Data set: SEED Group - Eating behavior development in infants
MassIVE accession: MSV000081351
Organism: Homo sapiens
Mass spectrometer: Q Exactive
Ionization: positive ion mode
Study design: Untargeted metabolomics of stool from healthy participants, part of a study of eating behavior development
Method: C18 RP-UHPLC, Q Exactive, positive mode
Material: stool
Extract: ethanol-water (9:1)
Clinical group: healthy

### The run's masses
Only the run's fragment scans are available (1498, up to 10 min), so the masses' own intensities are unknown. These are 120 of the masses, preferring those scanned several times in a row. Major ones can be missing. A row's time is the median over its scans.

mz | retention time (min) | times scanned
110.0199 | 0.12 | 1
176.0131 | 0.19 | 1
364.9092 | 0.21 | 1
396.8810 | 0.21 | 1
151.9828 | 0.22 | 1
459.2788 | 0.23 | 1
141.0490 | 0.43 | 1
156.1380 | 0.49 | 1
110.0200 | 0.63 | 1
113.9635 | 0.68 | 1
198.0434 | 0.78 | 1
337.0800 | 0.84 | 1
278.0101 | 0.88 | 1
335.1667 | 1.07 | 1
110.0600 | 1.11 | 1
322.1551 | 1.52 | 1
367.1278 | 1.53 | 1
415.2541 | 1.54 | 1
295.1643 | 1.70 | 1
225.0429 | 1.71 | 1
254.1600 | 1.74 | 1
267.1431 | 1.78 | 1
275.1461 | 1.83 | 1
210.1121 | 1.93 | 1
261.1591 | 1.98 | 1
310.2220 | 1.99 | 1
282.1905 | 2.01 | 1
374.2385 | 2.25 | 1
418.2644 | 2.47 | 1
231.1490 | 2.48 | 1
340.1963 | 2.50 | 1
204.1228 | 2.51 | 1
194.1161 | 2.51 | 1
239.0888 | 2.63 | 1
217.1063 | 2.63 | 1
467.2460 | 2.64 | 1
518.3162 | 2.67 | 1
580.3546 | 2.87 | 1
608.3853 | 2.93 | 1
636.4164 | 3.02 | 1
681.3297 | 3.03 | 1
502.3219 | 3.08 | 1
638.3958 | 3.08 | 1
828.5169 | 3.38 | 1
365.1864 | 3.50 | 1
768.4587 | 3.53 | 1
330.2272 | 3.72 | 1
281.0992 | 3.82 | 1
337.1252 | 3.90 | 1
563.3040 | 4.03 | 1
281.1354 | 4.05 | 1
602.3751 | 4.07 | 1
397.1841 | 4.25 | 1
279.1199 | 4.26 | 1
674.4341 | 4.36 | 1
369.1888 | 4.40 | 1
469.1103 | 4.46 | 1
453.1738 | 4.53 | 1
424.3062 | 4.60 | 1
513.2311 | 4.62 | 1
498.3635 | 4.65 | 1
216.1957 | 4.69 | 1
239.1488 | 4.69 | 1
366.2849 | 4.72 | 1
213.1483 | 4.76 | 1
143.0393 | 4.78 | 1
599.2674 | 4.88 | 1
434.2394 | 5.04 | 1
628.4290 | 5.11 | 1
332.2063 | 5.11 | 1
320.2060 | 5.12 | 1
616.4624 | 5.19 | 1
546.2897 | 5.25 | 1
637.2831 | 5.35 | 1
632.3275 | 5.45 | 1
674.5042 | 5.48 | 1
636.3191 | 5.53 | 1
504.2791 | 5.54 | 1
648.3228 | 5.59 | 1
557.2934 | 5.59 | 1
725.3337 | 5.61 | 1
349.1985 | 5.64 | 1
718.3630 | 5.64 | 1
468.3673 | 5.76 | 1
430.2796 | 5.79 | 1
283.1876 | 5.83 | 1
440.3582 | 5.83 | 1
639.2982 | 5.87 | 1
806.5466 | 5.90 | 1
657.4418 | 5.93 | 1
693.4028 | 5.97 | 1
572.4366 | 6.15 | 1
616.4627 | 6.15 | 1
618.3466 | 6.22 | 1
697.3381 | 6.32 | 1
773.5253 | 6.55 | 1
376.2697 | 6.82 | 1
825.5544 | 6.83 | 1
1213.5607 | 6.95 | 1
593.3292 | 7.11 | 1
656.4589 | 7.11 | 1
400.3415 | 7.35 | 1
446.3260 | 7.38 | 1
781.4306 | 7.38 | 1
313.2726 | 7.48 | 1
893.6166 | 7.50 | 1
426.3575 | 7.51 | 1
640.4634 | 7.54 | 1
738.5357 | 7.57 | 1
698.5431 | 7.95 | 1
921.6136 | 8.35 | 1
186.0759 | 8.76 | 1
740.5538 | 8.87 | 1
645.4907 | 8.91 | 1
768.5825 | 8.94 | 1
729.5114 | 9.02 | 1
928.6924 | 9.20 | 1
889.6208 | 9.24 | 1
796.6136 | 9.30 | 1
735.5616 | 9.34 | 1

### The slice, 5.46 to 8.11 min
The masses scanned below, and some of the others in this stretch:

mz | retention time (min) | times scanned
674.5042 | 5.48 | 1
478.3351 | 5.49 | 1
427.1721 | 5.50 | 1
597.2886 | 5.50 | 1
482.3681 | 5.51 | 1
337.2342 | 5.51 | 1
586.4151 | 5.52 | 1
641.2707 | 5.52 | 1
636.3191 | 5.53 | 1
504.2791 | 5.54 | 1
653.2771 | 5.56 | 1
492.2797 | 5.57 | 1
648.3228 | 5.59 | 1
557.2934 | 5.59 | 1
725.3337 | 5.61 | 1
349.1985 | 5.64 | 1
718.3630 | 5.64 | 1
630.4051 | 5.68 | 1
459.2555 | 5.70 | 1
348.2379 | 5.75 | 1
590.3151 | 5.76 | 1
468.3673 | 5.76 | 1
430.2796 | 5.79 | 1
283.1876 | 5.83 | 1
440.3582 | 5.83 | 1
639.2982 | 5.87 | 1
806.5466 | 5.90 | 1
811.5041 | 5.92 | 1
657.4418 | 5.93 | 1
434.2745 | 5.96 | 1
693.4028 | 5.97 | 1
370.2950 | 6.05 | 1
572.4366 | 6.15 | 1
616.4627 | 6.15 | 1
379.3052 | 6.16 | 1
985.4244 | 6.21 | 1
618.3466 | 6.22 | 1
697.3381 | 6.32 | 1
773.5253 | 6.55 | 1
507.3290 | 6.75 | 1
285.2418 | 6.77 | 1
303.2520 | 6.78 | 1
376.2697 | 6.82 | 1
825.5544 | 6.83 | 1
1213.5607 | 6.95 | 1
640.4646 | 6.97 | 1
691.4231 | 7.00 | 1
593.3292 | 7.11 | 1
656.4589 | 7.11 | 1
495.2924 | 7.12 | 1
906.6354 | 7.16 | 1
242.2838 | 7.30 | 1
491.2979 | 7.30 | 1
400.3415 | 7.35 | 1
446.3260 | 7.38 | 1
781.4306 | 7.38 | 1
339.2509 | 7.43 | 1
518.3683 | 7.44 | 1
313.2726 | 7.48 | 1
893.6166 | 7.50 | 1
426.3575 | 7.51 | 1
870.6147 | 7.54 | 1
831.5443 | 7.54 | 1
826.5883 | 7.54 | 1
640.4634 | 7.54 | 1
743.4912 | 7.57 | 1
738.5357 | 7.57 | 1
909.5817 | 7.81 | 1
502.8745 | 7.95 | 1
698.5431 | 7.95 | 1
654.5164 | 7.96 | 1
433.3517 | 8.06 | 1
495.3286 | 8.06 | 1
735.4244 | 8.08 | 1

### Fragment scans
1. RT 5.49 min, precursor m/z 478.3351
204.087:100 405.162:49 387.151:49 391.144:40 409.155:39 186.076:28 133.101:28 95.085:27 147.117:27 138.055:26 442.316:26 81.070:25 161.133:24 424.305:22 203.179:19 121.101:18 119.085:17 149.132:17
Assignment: Ion formula probably C22H49NNaO8+. Another ion of the same compound would help confirm this. Confidence 0.82.
Peak assignments:
81.070 C6H9+
95.085 C7H11+
119.085 C9H11+
121.101 C9H13+
138.055 C7H8NO2+
147.117 C11H15+
149.132 C11H17+
161.133 C12H17+
186.076 C8H12NO4+
203.179 C15H23+
204.087 C8H14NO5+

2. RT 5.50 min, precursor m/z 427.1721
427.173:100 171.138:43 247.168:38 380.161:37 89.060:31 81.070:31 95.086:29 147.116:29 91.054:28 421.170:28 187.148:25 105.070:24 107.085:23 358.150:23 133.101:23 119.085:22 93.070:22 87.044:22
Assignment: Ion formula probably C22H28NaO7+. A better scan would help confirm this. Confidence 0.79.
Peak assignments:
81.070 C6H9+
87.044 C4H7O2+
89.060 C4H9O2+
91.054 C7H7+
93.070 C7H9+
95.086 C7H11+
105.070 C8H9+
107.085 C8H11+
119.085 C9H11+
147.116 C11H15+
171.138 C10H19O2+
187.148 C14H19+
247.168 C16H23O2+
380.161 C21H25NaO5+•
427.173 C22H28NaO7+ (precursor)

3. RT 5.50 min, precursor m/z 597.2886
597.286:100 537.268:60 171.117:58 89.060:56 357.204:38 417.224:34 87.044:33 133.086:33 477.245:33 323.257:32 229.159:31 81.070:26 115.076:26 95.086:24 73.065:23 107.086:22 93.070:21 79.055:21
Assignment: Ion C28H46NaO12+, likely [M+Na]+ of C28H46O12; structure open. Confidence 0.77.
Peak assignments:
73.065 C4H9O+
79.055 C6H7+
81.070 C6H9+
87.044 C4H7O2+
89.060 C4H9O2+
93.070 C7H9+
95.086 C7H11+
107.086 C8H11+
115.076 C6H11O2+
171.117 C13H15+
229.159 C16H21O+
357.204 C20H30NaO4+
417.224 C22H34NaO6+
477.245 C24H38NaO8+
537.268 C26H42NaO10+ loss of C2H4O2
597.286 C28H46NaO12+ (precursor)

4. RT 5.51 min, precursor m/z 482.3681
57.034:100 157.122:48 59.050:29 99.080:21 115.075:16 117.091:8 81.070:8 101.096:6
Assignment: Ion C24H52NO8+, likely [M+NH4]+ of C24H48O8; structure open. Confidence 0.88.
Peak assignments:
57.034 C3H5O+
59.050 C3H7O+
81.070 C6H9+
99.080 C6H11O+
101.096 C6H13O+
115.075 C6H11O2+
117.091 C6H13O2+
157.122 C9H17O2+
Chance of each structure for C24H48O8 [M+NH4]+:
C=CCOCC(C)OCC(C)OCC(C)OCC(C)OCC(C)OCC(C)OCC(C)O (in silico): 10%
1,5,9,13,17,21,25,29-octaoxacyclodotriacontane, C1COCCCOCCCOCCCOCCCOCCCOCCCOCCCOC1: 8%
other: 82%

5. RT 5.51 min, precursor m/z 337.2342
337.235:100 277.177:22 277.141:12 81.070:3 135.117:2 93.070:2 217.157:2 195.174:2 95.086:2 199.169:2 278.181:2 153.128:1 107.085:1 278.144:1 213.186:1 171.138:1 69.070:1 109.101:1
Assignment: Ion C18H34NaO4+, likely [M+Na]+ of C18H34O4; structure open. Confidence 0.78.
Peak assignments:
69.070 C5H9+
81.070 C6H9+
93.070 C7H9+
95.086 C7H11+
107.085 C8H11+
109.101 C8H13+
135.117 C10H15+
153.128 C10H17O+
171.138 C10H19O2+
195.174 C13H23O+
199.169 C12H23O2+
213.186 C13H25O2+
217.157 C13H22NaO+
277.177 C15H26NaO3+ loss of C3H8O
337.235 C18H34NaO4+ (precursor)

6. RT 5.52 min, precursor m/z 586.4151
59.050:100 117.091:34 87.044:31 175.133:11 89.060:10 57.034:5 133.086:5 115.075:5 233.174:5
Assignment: Ion C28H60NO11+, likely [M+NH4]+ of C28H56O11; structure open. Confidence 0.83. Likely class: Organooxygen compounds.
Peak assignments:
57.034 C3H5O+
59.050 C3H7O+
87.044 C4H7O2+
89.060 C4H9O2+
115.075 C6H11O2+
117.091 C6H13O2+
175.133 C9H19O3+
233.174 C12H25O4+

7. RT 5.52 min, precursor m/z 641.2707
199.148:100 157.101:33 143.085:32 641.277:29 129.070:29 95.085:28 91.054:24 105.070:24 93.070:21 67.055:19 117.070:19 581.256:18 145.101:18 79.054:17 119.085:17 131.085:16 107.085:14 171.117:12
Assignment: Ranked ion formulas (unconfirmed): C38H41O9+ 0.08. By mass alone: 171.117 C13H15+, 157.101 C12H13+, 145.101 C11H13+, 143.085 C11H11+, 131.085 C10H11+, 129.070 C10H9+, 119.085 C9H11+, 117.070 C9H9+, 107.085 C8H11+, 105.070 C8H9+, 95.085 C7H11+, 93.070 C7H9+, 91.054 C7H7+, 79.054 C6H7+, 67.055 C5H7+.

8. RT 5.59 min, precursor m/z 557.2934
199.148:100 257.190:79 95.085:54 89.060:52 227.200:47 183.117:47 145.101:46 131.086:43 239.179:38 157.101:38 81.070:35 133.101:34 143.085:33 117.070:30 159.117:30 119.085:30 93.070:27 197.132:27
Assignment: Ion C28H45O11+, likely [M+H]+ of C28H44O11; structure open. Confidence 0.96.
Peak assignments:
81.070 C6H9+
89.060 C4H9O2+
93.070 C7H9+
95.085 C7H11+
117.070 C9H9+
119.085 C9H11+
131.086 C10H11+
143.085 C11H11+
145.101 C11H13+
157.101 C12H13+
159.117 C12H15+
183.117 C14H15+
197.132 C15H17+
199.148 C15H19+
227.200 C14H27O2+
239.179 C18H23+
257.190 C18H25O+

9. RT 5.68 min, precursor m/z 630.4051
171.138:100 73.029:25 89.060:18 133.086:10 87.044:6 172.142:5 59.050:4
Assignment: Ion C29H60NO13+, likely [M+NH4]+ of C29H56O13; structure open. Confidence 0.98. Likely class: Carboxylic acids and derivatives.
Peak assignments:
59.050 C3H7O+
73.029 C3H5O2+
87.044 C4H7O2+
89.060 C4H9O2+
171.138 C10H19O2+
Chance of each structure for C29H56O13 [M+NH4]+:
CCCCCCCC(=O)OCCOCCOCCOCCOCCOCCOCCOCCOCCOCCC(=O)O: 42%
CCCCCCCC(=O)OCCOCCOCCOCCOCCOCCOCCOCCOCCOCC(=O)OC: 14%
CCCCC(CC)C(=O)OCCOCCOCCOCCOCCOCCOCCOCCOCCOCCC(=O)O: 8%
other: 36%

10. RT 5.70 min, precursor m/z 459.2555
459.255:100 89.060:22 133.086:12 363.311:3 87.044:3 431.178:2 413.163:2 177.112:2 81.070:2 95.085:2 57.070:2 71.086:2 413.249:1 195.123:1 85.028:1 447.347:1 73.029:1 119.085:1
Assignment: Ion C21H40NaO9+, likely [M+Na]+ of C21H40O9; structure open. Another ion of the same compound would help confirm this. Confidence 0.91.
Peak assignments:
57.070 C4H9+
71.086 C5H11+
73.029 C3H5O2+
81.070 C6H9+
85.028 C4H5O2+
87.044 C4H7O2+
89.060 C4H9O2+
95.085 C7H11+
119.085 C9H11+
177.112 C8H17O4+
195.123 C8H19O5+
413.249 C20H38NaO7+ loss of CH2O2
459.255 C21H40NaO9+ (precursor)

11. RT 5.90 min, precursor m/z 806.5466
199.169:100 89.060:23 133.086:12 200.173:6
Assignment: Likely CCCCCCCCCC(=O)OCCOCCOCCOCCOCCOCCOCCOCCOCCOCCOCCOCCOCCOCCO (C38H76O16, [M+NH4]+). Confidence 0.73. Likely class: Fatty Acyls.
Peak assignments:
89.060 C4H9O2+ from *CCOCCO
199.169 C12H23O2+ from *CCOC(=O)CCCCCCCCC
Chance of each structure for C38H76O16 [M+NH4]+:
CCCCCCCCCC(=O)OCCOCCOCCOCCOCCOCCOCCOCCOCCOCCOCCOCCOCCOCCO: 73%
other: 27%

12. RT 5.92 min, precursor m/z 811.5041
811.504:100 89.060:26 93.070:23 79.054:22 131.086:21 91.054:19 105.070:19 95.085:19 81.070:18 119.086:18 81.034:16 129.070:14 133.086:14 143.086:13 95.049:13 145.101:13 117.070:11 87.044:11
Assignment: Elutes with scan 11, and together they fit one molecule, C38H76O16, as [M+NH4]+ there and [M+Na]+ here. [M+Na]+ of C38H76O16; best candidate, uncertain: CCCCCCCCCC(=O)OCCOCCOCCOCCOCCOCCOCCOCCOCCOCCOCCOCCOCCOCCO. Confidence 0.67. Likely class: Fatty Acyls. Another ion of the same compound would help confirm this.
Peak assignments:
79.054 C6H7+
81.034 C5H5O+
81.070 C6H9+
87.044 C4H7O2+
89.060 C4H9O2+
91.054 C7H7+
93.070 C7H9+
95.049 C6H7O+
95.085 C7H11+
105.070 C8H9+
117.070 C9H9+
119.086 C9H11+
129.070 C10H9+
131.086 C10H11+
143.086 C11H11+
145.101 C11H13+
811.504 C38H76NaO16+ (precursor)

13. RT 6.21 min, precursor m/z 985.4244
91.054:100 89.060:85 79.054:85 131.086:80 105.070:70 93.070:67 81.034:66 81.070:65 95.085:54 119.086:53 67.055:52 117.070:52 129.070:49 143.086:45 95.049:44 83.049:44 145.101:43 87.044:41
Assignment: By mass alone: 145.101 C11H13+, 143.086 C11H11+, 131.086 C10H11+, 129.070 C10H9+, 119.086 C9H11+, 117.070 C9H9+, 105.070 C8H9+, 95.085 C7H11+, 95.049 C6H7O+, 93.070 C7H9+, 91.054 C7H7+, 89.060 C4H9O2+, 87.044 C4H7O2+, 83.049 C5H7O+, 81.070 C6H9+, 81.034 C5H5O+, 79.054 C6H7+, 67.055 C5H7+.

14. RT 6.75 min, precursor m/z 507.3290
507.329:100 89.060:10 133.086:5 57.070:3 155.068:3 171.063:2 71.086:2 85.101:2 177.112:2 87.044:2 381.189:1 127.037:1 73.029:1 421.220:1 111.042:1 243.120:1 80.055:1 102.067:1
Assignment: Ion C27H48NaO7+, likely [M+Na]+ of C27H48O7; structure open. Confidence 0.96.
Peak assignments:
57.070 C4H9+
71.086 C5H11+
73.029 C3H5O2+
85.101 C6H13+
87.044 C4H7O2+
111.042 C4H8NaO2+
127.037 C4H8NaO3+
155.068 C6H12NaO3+
171.063 C6H12NaO4+
243.120 C10H20NaO5+
381.189 C18H30NaO7+
421.220 C21H34NaO7+ loss of C6H14
507.329 C27H48NaO7+ (precursor)
Chance of each structure for C27H48O7 [M+Na]+:
CCCCCCC(C)(C)c1ccc(OCCOCCOCCOCCOCCOCCO)cc1: 35%
CCCCCCCCCc1ccc(OCCOCCOCCOCCOCCOCCO)cc1: 6%
other: 59%

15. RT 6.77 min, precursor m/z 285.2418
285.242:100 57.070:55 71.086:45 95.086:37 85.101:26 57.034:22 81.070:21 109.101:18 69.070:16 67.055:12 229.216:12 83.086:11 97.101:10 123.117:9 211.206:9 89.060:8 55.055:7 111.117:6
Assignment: Ion formula C17H33O3+; adduct and structure open. Confidence 1.00. Likely class: Glycerolipids.
Peak assignments:
55.055 C4H7+
57.034 C3H5O+
57.070 C4H9+
67.055 C5H7+
69.070 C5H9+
71.086 C5H11+
81.070 C6H9+
83.086 C6H11+
85.101 C6H13+
95.086 C7H11+
97.101 C7H13+
109.101 C8H13+
111.117 C8H15+
123.117 C9H15+
211.206 C14H27O+ loss of C3H6O2
229.216 C14H29O2+ loss of C3H4O
285.242 C17H33O3+ (precursor)

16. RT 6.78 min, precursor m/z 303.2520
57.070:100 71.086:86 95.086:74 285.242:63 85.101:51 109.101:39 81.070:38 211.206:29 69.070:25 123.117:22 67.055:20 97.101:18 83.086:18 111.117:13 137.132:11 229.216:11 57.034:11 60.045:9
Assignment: [M+H]+ of MG 14:0, C17H34O4; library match, given at the level the spectrum supports. Class: monoacylglycerol.
Peak assignments:
57.034 C3H5O+
57.070 C4H9+
67.055 C5H7+
69.070 C5H9+
71.086 C5H11+
81.070 C6H9+
83.086 C6H11+
85.101 C6H13+
95.086 C7H11+
97.101 C7H13+
109.101 C8H13+
111.117 C8H15+
123.117 C9H15+
137.132 C10H17+
211.206 C14H27O+ loss of C3H8O3
229.216 C14H29O2+ loss of C3H6O2
285.242 C17H33O3+ loss of H2O

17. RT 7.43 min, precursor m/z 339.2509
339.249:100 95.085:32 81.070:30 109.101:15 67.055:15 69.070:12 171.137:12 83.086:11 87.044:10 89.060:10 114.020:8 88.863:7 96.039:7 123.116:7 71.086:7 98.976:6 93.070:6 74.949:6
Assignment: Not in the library, but it fragments like FA 20:3 offset by +31.9898 = +O2. So [M+H]+ of C20H34O4. The scaffold is a hypothesis.
Peak assignments:
67.055 C5H7+
69.070 C5H9+
81.070 C6H9+
83.086 C6H11+
87.044 C4H7O2+
93.070 C7H9+
95.085 C7H11+
109.101 C8H13+
123.116 C9H15+
339.249 C20H35O4+ (precursor)

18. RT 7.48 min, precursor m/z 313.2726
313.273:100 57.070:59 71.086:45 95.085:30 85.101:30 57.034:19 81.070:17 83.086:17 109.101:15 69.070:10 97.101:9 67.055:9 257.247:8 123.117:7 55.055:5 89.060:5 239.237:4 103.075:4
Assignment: Ion formula C19H37O3+; adduct and structure open. Confidence 1.00. Likely class: Glycerolipids.
Peak assignments:
55.055 C4H7+
57.034 C3H5O+
57.070 C4H9+
67.055 C5H7+
69.070 C5H9+
71.086 C5H11+
81.070 C6H9+
83.086 C6H11+
85.101 C6H13+
95.085 C7H11+
97.101 C7H13+
103.075 C5H11O2+
109.101 C8H13+
123.117 C9H15+
239.237 C16H31O+ loss of C3H6O2
257.247 C16H33O2+ loss of C3H4O
313.273 C19H37O3+ (precursor)

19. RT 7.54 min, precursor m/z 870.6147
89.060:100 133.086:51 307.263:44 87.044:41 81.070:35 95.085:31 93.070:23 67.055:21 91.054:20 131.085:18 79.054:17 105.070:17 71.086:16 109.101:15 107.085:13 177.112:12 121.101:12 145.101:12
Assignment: Ion formula probably C44H88NO15+. Confidence 0.51.
Peak assignments:
67.055 C5H7+
71.086 C5H11+
79.054 C6H7+
81.070 C6H9+
87.044 C4H7O2+
89.060 C4H9O2+
91.054 C7H7+
93.070 C7H9+
95.085 C7H11+
105.070 C8H9+
107.085 C8H11+
109.101 C8H13+
121.101 C9H13+
131.085 C10H11+
145.101 C11H13+
177.112 C8H17O4+
307.263 C20H35O2+
Chance of each structure for C44H84O15 [M+NH4]+:
CCCCCC=CCC=CCCCCCCCC(=O)OCCOCCOCCOCCOCCOCCOCCOCCOCCOCCOCCOCCOCCO (in silico): 14%
other: 86%

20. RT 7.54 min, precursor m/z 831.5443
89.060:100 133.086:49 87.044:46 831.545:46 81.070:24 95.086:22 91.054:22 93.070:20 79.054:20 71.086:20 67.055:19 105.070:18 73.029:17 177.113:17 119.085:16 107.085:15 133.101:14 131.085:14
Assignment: Ion formula probably C42H80NaO14+. Another ion of the same compound would help confirm this. Confidence 0.69.
Peak assignments:
67.055 C5H7+
71.086 C5H11+
73.029 C3H5O2+
79.054 C6H7+
81.070 C6H9+
87.044 C4H7O2+
89.060 C4H9O2+
91.054 C7H7+
93.070 C7H9+
95.086 C7H11+
105.070 C8H9+
107.085 C8H11+
119.085 C9H11+
131.085 C10H11+
177.113 C8H17O4+
831.545 C42H80NaO14+ (precursor)

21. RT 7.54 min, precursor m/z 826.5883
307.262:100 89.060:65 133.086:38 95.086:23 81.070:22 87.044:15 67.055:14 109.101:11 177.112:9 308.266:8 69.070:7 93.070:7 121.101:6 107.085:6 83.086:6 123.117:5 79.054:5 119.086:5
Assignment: Ion C42H84NO14+, likely [M+NH4]+ of C42H80O14; structure open. A better scan would help confirm this. Confidence 0.73.
Peak assignments:
67.055 C5H7+
69.070 C5H9+
79.054 C6H7+
81.070 C6H9+
83.086 C6H11+
87.044 C4H7O2+
89.060 C4H9O2+
93.070 C7H9+
95.086 C7H11+
107.085 C8H11+
109.101 C8H13+
119.086 C9H11+
121.101 C9H13+
123.117 C9H15+
177.112 C8H17O4+
307.262 C20H35O2+
Chance of each structure for C42H80O14 [M+NH4]+:
CCCCCC=CCC=CCCCCCCCC(=O)OCCOCCOCCOCCOCCOCCOCCOCCOCCOCCOCCOCCO (in silico): 13%
other: 87%

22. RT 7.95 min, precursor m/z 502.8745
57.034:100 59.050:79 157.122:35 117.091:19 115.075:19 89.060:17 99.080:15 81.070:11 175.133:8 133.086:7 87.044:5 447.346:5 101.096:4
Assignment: By mass alone: 157.122 C9H17O2+, 117.091 C6H13O2+, 115.075 C6H11O2+, 99.080 C6H11O+, 89.060 C4H9O2+, 81.070 C6H9+, 59.050 C3H7O+, 57.034 C3H5O+.

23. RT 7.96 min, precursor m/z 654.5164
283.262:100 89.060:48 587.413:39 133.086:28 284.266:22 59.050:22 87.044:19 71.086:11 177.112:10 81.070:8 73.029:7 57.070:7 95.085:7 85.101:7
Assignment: Ion C34H72NO10+, likely [M+NH4]+ of C34H68O10; structure open. Confidence 0.93.
Peak assignments:
57.070 C4H9+
59.050 C3H7O+
71.086 C5H11+
73.029 C3H5O2+
81.070 C6H9+
85.101 C6H13+
87.044 C4H7O2+
95.085 C7H11+
283.262 C18H35O2+

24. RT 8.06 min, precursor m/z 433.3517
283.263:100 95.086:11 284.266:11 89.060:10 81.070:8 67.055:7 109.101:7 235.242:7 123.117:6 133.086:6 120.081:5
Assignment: [M+H]+ of C24H48O6; a weak lead is 2-[2-[2-(2-hydroxyethoxy)ethoxy]ethoxy]ethyl hexadecanoate, CCCCCCCCCCCCCCCC(=O)OCCOCCOCCOCCO or something close to it. Confidence 0.53.
Peak assignments:
67.055 C5H7+
81.070 C6H9+
95.086 C7H11+
109.101 C8H13+
123.117 C9H15+
235.242 C17H31+
283.263 C18H35O2+

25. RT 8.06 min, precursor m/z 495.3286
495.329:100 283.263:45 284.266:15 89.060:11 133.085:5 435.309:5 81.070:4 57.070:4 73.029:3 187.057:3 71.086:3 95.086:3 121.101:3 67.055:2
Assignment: Ion C26H48NaO7+, likely [M+Na]+ of C26H48O7; structure open. Confidence 0.71.
Peak assignments:
57.070 C4H9+
67.055 C5H7+
71.086 C5H11+
73.029 C3H5O2+
81.070 C6H9+
95.086 C7H11+
121.101 C9H13+
187.057 C6H12NaO5+
283.263 C18H35O2+
495.329 C26H48NaO7+ (precursor)

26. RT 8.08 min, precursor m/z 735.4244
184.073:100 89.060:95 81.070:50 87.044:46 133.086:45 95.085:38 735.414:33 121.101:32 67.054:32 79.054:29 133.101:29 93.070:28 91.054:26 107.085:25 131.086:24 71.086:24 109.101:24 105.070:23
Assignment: By mass alone: 131.086 C10H11+, 121.101 C9H13+, 109.101 C8H13+, 107.085 C8H11+, 105.070 C8H9+, 95.085 C7H11+, 93.070 C7H9+, 91.054 C7H7+, 89.060 C4H9O2+, 87.044 C4H7O2+, 81.070 C6H9+, 79.054 C6H7+, 71.086 C5H11+, 67.054 C5H7+.

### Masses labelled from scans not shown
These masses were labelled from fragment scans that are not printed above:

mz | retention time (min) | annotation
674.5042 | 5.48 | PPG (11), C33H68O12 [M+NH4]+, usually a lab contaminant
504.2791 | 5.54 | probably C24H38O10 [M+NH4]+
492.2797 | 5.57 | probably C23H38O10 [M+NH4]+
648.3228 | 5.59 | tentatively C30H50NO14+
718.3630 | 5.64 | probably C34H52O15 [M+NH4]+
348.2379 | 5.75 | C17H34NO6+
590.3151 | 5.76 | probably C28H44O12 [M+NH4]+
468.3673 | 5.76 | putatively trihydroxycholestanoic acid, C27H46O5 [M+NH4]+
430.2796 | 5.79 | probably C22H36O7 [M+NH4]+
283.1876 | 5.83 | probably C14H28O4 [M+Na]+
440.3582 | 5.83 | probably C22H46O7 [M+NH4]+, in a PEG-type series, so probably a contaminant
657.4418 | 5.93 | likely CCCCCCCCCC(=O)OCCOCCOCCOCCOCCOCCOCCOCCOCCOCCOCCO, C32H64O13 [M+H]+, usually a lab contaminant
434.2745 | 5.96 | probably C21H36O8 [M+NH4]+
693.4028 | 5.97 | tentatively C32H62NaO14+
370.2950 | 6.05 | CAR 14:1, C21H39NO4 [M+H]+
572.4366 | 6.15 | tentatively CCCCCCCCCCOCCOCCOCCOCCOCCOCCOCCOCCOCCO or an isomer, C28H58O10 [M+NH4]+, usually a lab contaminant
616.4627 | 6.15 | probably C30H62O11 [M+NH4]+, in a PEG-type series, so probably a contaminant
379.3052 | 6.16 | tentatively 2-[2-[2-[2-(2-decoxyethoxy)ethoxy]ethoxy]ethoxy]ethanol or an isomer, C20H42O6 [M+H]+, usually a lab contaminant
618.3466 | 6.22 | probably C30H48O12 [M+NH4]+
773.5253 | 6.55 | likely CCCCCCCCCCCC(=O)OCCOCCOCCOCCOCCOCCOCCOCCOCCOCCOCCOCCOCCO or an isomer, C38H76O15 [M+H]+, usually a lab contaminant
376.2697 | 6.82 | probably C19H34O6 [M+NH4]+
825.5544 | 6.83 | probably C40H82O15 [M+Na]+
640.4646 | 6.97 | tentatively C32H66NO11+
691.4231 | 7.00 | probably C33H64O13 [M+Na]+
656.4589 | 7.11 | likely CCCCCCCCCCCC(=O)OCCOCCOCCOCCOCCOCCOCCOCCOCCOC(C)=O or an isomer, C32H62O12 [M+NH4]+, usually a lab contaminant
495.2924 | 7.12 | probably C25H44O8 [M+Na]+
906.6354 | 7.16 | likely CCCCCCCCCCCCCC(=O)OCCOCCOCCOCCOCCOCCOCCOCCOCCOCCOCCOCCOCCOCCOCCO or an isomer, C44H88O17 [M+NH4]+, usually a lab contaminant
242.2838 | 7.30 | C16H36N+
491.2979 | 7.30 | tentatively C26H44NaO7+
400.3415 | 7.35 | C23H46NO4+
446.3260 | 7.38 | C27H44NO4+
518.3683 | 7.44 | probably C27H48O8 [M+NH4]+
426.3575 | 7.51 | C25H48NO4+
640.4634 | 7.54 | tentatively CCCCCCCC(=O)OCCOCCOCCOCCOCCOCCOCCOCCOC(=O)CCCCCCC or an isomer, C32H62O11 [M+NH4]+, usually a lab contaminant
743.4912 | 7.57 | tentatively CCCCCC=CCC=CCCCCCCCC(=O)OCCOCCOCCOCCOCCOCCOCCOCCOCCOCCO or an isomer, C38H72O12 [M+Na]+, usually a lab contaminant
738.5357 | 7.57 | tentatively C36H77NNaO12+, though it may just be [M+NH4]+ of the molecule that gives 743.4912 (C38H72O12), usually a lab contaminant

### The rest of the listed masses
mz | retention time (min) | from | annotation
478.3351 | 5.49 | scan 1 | tentatively C22H49NNaO8+
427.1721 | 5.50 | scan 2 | tentatively C22H28NaO7+
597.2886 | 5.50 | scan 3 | probably C28H46O12 [M+Na]+
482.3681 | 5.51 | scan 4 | probably C24H48O8 [M+NH4]+
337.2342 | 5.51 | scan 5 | probably C18H34O4 [M+Na]+
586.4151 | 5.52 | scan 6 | probably C28H56O11 [M+NH4]+
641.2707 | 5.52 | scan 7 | not assigned
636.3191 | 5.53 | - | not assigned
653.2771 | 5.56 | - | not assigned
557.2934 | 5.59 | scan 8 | probably C28H44O11 [M+H]+
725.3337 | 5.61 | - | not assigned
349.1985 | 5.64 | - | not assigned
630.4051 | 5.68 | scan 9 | probably C29H56O13 [M+NH4]+
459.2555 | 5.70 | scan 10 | probably C21H40O9 [M+Na]+
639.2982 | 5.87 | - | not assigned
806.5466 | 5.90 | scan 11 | likely CCCCCCCCCC(=O)OCCOCCOCCOCCOCCOCCOCCOCCOCCOCCOCCOCCOCCOCCO, C38H76O16 [M+NH4]+, usually a lab contaminant
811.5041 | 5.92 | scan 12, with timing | probably [M+Na]+ of the molecule that gives 806.5466 (C38H76O16), usually a lab contaminant
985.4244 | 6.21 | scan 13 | not assigned
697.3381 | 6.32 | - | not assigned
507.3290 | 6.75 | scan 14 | probably C27H48O7 [M+Na]+
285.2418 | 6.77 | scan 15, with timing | probably [M+H-H2O]+ of the molecule that gives 303.2520 (putatively MG 14:0)
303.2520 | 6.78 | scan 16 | putatively MG 14:0, C17H34O4 [M+H]+
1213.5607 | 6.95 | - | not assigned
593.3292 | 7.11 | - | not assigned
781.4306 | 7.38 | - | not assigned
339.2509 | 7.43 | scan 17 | probably C20H34O4 [M+H]+
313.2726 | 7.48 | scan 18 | C19H37O3+
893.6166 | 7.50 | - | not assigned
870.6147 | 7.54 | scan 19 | tentatively C44H88NO15+
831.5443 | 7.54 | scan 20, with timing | probably [M+Na]+ of the molecule that gives 826.5883 (C42H80O14)
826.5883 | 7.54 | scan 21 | probably C42H80O14 [M+NH4]+
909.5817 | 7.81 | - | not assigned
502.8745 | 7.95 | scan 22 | not assigned
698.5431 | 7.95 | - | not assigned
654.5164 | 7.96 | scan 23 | probably C34H68O10 [M+NH4]+
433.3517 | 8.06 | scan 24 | tentatively 2-[2-[2-(2-hydroxyethoxy)ethoxy]ethoxy]ethyl hexadecanoate or an isomer, C24H48O6 [M+H]+, usually a lab contaminant
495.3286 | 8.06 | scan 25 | probably C26H48O7 [M+Na]+
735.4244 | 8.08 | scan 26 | not assigned

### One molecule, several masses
- At 5.90 min, 2 masses probably come from one molecule, likely CCCCCCCCCC(=O)OCCOCCOCCOCCOCCOCCOCCOCCOCCOCCOCCOCCOCCOCCO (C38H76O16), usually a lab contaminant: 806.5466 [M+NH4]+ and 811.5041 [M+Na]+.
- At 6.78 min, 2 masses probably come from one molecule, putatively MG 14:0 (C17H34O4): 303.2520 [M+H]+ and 285.2418 [M+H-H2O]+.
- At 7.54 min, 2 masses probably come from one molecule, C42H80O14: 826.5883 [M+NH4]+ and 831.5443 [M+Na]+.